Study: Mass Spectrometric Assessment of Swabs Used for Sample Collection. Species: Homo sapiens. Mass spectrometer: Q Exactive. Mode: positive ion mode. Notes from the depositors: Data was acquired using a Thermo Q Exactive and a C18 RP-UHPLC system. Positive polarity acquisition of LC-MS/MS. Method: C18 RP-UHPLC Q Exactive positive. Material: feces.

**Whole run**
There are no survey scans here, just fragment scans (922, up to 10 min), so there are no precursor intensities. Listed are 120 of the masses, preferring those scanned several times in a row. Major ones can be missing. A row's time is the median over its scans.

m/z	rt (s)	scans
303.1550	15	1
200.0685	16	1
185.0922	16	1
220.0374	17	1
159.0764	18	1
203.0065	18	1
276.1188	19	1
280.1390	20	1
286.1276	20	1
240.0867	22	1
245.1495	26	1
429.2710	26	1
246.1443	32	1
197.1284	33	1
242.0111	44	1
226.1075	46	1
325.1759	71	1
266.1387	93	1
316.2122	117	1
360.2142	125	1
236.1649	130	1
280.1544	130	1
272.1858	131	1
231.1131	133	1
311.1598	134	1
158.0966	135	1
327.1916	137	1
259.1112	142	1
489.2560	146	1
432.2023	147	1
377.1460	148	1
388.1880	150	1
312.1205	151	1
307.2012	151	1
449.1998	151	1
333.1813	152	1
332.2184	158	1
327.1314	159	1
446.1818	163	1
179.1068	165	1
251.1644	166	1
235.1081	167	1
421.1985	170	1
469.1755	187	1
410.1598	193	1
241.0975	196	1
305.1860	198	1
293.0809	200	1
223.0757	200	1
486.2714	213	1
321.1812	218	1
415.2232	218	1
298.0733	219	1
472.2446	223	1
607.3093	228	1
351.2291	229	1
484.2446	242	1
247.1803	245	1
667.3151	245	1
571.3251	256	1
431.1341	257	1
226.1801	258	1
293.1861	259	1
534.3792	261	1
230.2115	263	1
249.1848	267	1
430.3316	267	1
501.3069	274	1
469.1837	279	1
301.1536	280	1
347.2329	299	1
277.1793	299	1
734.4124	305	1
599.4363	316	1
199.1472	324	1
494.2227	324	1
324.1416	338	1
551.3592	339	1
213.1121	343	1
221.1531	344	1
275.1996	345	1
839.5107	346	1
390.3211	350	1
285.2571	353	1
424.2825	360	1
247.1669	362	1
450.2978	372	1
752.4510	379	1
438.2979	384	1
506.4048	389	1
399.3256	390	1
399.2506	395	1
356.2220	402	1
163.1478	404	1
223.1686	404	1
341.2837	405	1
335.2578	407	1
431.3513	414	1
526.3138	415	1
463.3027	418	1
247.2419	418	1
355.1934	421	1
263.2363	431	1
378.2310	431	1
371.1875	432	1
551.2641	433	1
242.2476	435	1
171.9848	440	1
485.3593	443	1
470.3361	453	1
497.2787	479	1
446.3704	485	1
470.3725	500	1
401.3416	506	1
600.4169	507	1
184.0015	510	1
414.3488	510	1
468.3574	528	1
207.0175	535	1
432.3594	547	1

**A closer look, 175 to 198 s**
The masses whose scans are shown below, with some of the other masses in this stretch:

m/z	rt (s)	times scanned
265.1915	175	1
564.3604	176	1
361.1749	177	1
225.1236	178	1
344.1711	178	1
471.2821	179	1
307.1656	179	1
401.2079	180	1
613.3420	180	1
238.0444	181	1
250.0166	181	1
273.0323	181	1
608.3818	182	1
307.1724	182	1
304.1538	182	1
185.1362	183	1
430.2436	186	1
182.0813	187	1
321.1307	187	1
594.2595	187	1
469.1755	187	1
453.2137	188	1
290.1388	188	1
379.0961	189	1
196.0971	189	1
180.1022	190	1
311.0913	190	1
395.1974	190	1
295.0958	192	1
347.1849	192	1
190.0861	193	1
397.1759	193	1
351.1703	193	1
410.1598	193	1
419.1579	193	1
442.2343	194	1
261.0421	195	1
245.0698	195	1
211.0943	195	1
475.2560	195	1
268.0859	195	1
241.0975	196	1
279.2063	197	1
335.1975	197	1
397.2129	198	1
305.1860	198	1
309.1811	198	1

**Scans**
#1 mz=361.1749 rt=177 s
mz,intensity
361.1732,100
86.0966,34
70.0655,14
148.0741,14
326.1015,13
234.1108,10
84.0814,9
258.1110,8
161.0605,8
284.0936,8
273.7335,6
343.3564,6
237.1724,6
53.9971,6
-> By mass alone: 86.0966 C5H12N+, 84.0814 C5H10N+, 70.0655 C4H8N+. No formula scored well. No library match.

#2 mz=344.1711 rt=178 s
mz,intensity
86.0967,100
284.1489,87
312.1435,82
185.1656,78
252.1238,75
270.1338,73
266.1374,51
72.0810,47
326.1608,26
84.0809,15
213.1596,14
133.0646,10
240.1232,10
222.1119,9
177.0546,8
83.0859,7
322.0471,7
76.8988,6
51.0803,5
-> Mass differences fit H2O to 326.1608. Candidate ion formulas, none certain: C16H26NO7+, score 0.89. Assuming C16H26NO7+: fragments: 326.1608 C16H24NO6+, 312.1435 C15H22NO6+, 284.1489 C14H22NO5+, 270.1338 C13H20NO5+, 252.1238 C13H18NO4+, 240.1232 C12H18NO4+, 222.1119 C12H16NO3+, 177.0546 C10H9O3+, 133.0646 C9H9O+, 86.0967 C5H12N+, 84.0809 C5H10N+, 83.0859 C6H11+, 72.0810 C4H10N+. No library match.

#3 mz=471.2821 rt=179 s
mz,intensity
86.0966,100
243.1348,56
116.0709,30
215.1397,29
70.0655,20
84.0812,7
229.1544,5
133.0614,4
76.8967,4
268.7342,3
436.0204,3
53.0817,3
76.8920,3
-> Ion C22H39N4O7+, likely [M+H]+ of C22H38N4O7; structure open. Estimated probability 0.98.
Assigned peaks: 70.0655 = C4H8N+; 84.0812 = C5H10N+; 86.0966 = C5H12N+; 116.0709 = C5H10NO2+; 215.1397 = C10H19N2O3+; 229.1544 = C11H21N2O3+; 243.1348 = C11H19N2O4+

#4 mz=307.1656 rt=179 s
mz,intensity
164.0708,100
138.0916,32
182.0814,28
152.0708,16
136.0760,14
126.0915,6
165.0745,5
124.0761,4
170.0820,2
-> Ion formula C16H23N2O4+; adduct and structure open. Estimated probability 0.99.
Assigned peaks: 126.0915 = C7H12NO+; 136.0760 = C8H10NO+; 138.0916 = C8H12NO+; 152.0708 = C8H10NO2+; 164.0708 = C9H10NO2+; 182.0814 = C9H12NO3+

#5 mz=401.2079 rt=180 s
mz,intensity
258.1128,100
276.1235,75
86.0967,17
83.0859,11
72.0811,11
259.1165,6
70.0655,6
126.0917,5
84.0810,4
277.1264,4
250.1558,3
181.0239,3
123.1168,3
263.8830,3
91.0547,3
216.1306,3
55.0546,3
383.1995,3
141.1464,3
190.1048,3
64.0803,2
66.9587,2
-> Candidate ion formulas, none certain: C22H29N2O5+, score 0.60. The first would be C22H28N2O5 as [M+H]+. Assuming C22H29N2O5+: peaks explained: 276.1235 C15H18NO4+, 258.1128 C15H16NO3+, 126.0917 C7H12NO+, 86.0967 C5H12N+, 84.0810 C5H10N+, 83.0859 C6H11+, 72.0811 C4H10N+, 70.0655 C4H8N+. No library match.

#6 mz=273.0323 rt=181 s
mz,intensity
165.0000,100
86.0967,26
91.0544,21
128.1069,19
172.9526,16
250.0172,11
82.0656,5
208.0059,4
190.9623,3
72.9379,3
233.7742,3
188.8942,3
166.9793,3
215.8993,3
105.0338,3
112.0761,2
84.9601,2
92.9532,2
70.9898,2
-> By mass alone: 91.0544 C7H7+. No formula scored well. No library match.

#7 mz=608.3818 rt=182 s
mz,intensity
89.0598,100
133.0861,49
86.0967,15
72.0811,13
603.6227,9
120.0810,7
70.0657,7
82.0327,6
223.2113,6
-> Likely HO-PEG13-OH, OCCOCCOCCOCCOCCOCCOCCOCCOCCOCCOCCOCCOCCO (C26H54O14, [M+NH4]+). Estimated probability 0.83.
Assigned peaks: 89.0598 = C4H9O2+ from *CCOCCO; 133.0861 = C6H13O3+ from *CCOCCOCCO
Structure candidates for C26H54O14 [M+NH4]+, most likely first: HO-PEG13-OH, OCCOCCOCCOCCOCCOCCOCCOCCOCCOCCOCCOCCOCCO: 83%; not listed: 17%

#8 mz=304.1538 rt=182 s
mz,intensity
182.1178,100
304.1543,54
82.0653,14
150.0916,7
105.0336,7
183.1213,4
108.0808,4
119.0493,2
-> Putatively Cocaine (C17H21NO4, [M+H]+): COC(=O)C1C(OC(=O)c2ccccc2)CC2CCC1N2C.
Assigned peaks: 82.0653 = C5H8N+; 105.0336 = C7H5O+ benzoyl; 108.0808 = C7H10N+; 119.0493 = C8H7O+; 150.0916 = C9H12NO+; 182.1178 = C10H16NO2+ from *C1CC2CCC(C1C(=O)OC)N2C; 304.1543 = C17H22NO4+ precursor

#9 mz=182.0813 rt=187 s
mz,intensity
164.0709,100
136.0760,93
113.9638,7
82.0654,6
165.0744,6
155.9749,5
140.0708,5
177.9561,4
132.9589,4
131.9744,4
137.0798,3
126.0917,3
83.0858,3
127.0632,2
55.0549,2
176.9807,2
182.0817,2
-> Ion C9H12NO3+, likely [M+H]+ of C9H11NO3; structure open. Estimated probability 0.85.
Assigned peaks: 82.0654 = C5H8N+; 136.0760 = C8H10NO+; 140.0708 = C7H10NO2+; 164.0709 = C9H10NO2+; 182.0817 = C9H12NO3+ precursor
Structure candidates for C9H11NO3 [M+H]+, most likely first: Tyrosine, NC(Cc1ccc(O)cc1)C(=O)O: 13%; not listed: 87%

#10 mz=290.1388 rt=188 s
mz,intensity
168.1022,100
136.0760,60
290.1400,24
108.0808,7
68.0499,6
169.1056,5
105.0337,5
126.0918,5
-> [M+H]+, C16H19NO4, C1CC2NC1CC(OC(=O)c1ccccc1)C2C(=O)OC, Norcocaine [level 2].
Assigned peaks: 68.0499 = C4H6N+; 105.0337 = C7H5O+ benzoyl; 108.0808 = C7H10N+; 136.0760 = C8H10NO+; 168.1022 = C9H14NO2+ from *C1CC2CCC(N2)C1C(=O)OC; 290.1400 = C16H20NO4+ precursor

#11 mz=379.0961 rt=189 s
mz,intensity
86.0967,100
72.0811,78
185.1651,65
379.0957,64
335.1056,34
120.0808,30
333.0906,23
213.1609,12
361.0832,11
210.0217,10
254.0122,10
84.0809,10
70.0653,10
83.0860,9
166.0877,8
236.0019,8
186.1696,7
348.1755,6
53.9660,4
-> Mass differences fit CH2O2 to 333.0906. By mass alone: 120.0808 C8H10N+, 86.0967 C5H12N+, 84.0809 C5H10N+, 83.0860 C6H11+, 72.0811 C4H10N+, 70.0653 C4H8N+. No formula scored well. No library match.

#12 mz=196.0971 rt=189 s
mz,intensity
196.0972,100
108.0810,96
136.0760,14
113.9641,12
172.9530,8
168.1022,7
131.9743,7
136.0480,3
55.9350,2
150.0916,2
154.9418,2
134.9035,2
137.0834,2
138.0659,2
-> Ion formula C10H14NO3+; adduct and structure open. This ion alone may not settle the call. Estimated probability 0.91.
Assigned peaks: 168.1022 = C9H14NO2+; 196.0972 = C10H14NO3+ precursor

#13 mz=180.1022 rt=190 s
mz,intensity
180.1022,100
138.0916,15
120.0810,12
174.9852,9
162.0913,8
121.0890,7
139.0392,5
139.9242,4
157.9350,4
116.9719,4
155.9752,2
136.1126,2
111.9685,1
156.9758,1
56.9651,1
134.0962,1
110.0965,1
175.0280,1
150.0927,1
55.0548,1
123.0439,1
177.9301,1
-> Ion formula C10H14NO2+; adduct and structure open. Estimated probability 0.99.
Assigned peaks: 55.0548 = C4H7+; 110.0965 = C7H12N+; 120.0810 = C8H10N+; 121.0890 = C8H11N+•; 123.0439 = C7H7O2+; 134.0962 = C9H12N+; 136.1126 = C9H14N+; 138.0916 = C8H12NO+; 162.0913 = C10H12NO+; 180.1022 = C10H14NO2+ precursor

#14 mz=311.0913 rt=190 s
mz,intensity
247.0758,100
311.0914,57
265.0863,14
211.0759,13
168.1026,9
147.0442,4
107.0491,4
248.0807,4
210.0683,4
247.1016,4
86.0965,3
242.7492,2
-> Ion C18H15O5+, likely [M+H]+ of C18H14O5; structure open. Estimated probability 0.94.
Assigned peaks: 147.0442 = C9H7O2+; 211.0759 = C14H11O2+; 247.0758 = C17H11O2+; 265.0863 = C17H13O3+; 311.0914 = C18H15O5+ precursor

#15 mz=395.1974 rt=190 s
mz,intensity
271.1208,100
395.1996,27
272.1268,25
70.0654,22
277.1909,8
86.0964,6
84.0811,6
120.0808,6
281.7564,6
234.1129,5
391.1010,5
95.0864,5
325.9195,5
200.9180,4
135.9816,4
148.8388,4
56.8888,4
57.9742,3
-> By mass alone: 120.0808 C8H10N+, 86.0964 C5H12N+, 84.0811 C5H10N+, 70.0654 C4H8N+. No formula scored well. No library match.

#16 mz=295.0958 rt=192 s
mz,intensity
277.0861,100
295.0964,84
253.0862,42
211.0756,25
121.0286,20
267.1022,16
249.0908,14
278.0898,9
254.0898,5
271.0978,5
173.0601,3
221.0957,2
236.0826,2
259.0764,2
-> Ion formula C18H15O4+; adduct and structure open. Estimated probability 1.00.
Assigned peaks: 121.0286 = C7H5O2+; 211.0756 = C14H11O2+; 249.0908 = C17H13O2+; 253.0862 = C16H13O3+; 267.1022 = C17H15O3+; 277.0861 = C18H13O3+; 295.0964 = C18H15O4+ precursor

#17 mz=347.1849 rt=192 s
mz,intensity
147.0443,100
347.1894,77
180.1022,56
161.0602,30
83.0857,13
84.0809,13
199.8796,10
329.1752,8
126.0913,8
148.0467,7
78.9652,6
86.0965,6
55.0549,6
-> By mass alone: 126.0913 C7H12NO+, 86.0965 C5H12N+, 84.0809 C5H10N+, 83.0857 C6H11+, 55.0549 C4H7+. No formula scored well. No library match.

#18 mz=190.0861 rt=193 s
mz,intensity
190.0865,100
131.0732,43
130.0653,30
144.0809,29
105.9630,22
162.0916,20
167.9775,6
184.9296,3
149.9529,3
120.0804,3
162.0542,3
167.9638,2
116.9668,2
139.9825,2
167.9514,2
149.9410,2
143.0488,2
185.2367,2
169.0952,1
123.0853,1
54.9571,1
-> Ion C11H12NO2+, likely [M+H]+ of C11H11NO2; structure open. Estimated probability 0.97.
Assigned peaks: 120.0804 = C8H10N+; 130.0653 = C9H8N+; 131.0732 = C9H9N+•; 144.0809 = C10H10N+; 162.0916 = C10H12NO+; 190.0865 = C11H12NO2+ precursor
Structure candidates for C11H11NO2 [M+H]+, most likely first: Cn1cc(C=O)c2cccc(CO)c21 (in silico): 15%; not listed: 85%

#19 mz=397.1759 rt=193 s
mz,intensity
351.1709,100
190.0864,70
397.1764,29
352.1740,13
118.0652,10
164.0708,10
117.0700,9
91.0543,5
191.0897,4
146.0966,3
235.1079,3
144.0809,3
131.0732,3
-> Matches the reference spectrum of Benazeprilat. Formula C22H24N2O5, ion [M+H]+, structure O=C(O)CN1C(=O)C(NC(CCc2ccccc2)C(=O)O)CCc2ccccc21.
Assigned peaks: 91.0543 = C7H7+ benzyl/tropylium; 117.0700 = C9H9+; 118.0652 = C8H8N+; 144.0809 = C10H10N+; 146.0966 = C10H12N+; 164.0708 = C9H10NO2+; 190.0864 = C11H12NO2+; 235.1079 = C12H15N2O3+ from *NC1CCc2ccccc2N(CC(=O)O)C1=O; 351.1709 = C21H23N2O3+; 397.1764 = C22H25N2O5+ precursor

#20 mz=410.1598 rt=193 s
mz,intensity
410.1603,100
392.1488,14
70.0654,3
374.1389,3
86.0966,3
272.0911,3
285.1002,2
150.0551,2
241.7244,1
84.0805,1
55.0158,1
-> Best ion formula, uncertain: C23H24NO6+. Estimated probability 0.69.
Assigned peaks: 70.0654 = C4H8N+; 84.0805 = C5H10N+; 86.0966 = C5H12N+; 150.0551 = C8H8NO2+; 272.0911 = C15H14NO4+; 285.1002 = C16H15NO4+•; 374.1389 = C23H20NO4+; 392.1488 = C23H22NO5+; 410.1603 = C23H24NO6+ precursor

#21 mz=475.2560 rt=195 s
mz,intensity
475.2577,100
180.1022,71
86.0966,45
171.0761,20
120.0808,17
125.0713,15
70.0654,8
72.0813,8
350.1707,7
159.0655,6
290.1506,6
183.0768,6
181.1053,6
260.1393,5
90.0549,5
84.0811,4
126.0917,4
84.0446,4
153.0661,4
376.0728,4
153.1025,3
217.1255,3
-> By mass alone: 171.0761 C7H11N2O3+, 159.0655 C7H11O4+, 153.0661 C7H9N2O2+, 126.0917 C7H12NO+, 125.0713 C6H9N2O+, 120.0808 C8H10N+, 90.0549 C3H8NO2+, 86.0966 C5H12N+, 84.0811 C5H10N+, 84.0446 C4H6NO+, 72.0813 C4H10N+, 70.0654 C4H8N+. No formula scored well. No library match.

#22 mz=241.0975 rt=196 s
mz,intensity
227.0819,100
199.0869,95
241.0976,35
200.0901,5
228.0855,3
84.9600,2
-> Ion C14H13N2O2+, likely [M+H]+ of C14H12N2O2; structure open. Estimated probability 0.99.
Assigned peaks: 199.0869 = C12H11N2O+; 227.0819 = C13H11N2O2+; 241.0976 = C14H13N2O2+ precursor
Structure candidates for C14H12N2O2 [M+H]+, most likely first: COC(=O)c1cc2c([nH]c3ccccc32)c(C)n1: 16%; not listed: 84%

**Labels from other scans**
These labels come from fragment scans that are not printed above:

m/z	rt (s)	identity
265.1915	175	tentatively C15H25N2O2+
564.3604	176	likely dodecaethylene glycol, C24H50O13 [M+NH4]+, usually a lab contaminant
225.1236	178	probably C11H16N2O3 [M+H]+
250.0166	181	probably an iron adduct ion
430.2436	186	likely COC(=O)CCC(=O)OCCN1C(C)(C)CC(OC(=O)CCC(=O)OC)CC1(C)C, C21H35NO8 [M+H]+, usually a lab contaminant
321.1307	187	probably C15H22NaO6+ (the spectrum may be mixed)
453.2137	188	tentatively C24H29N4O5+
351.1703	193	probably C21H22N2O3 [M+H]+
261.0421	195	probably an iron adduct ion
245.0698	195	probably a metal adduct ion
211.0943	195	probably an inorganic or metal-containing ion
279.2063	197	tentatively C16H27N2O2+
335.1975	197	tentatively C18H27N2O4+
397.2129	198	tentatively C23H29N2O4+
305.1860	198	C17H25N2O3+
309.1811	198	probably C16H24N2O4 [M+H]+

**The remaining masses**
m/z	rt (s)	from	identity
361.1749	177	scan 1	no label
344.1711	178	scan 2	no label
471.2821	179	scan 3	probably C22H38N4O7 [M+H]+
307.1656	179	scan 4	C16H23N2O4+
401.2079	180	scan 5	no label
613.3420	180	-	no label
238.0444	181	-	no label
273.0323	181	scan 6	no label
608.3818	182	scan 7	likely HO-PEG13-OH, C26H54O14 [M+NH4]+, usually a lab contaminant
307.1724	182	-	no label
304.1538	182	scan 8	putatively Cocaine, C17H21NO4 [M+H]+
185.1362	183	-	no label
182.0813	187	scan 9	probably C9H11NO3 [M+H]+
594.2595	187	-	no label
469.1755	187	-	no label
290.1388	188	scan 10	putatively Norcocaine, C16H19NO4 [M+H]+
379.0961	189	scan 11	no label
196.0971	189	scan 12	probably C10H14NO3+
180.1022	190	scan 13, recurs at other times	C10H14NO2+ (perhaps background, or a peak's tail)
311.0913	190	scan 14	probably C18H14O5 [M+H]+
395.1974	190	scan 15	no label
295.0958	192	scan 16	C18H15O4+
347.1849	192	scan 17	no label
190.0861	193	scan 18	probably C11H11NO2 [M+H]+
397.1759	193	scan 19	putatively Benazeprilat, C22H24N2O5 [M+H]+
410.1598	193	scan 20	tentatively C23H24NO6+
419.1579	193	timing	probably [M+Na]+ of the molecule that gives 397.1759 (putatively Benazeprilat)
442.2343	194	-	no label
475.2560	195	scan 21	no label
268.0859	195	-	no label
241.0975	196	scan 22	probably C14H12N2O2 [M+H]+

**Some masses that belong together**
- At 193 s, 2 masses probably come from one molecule, putatively Benazeprilat (C22H24N2O5): 397.1759 [M+H]+ and 419.1579 [M+Na]+.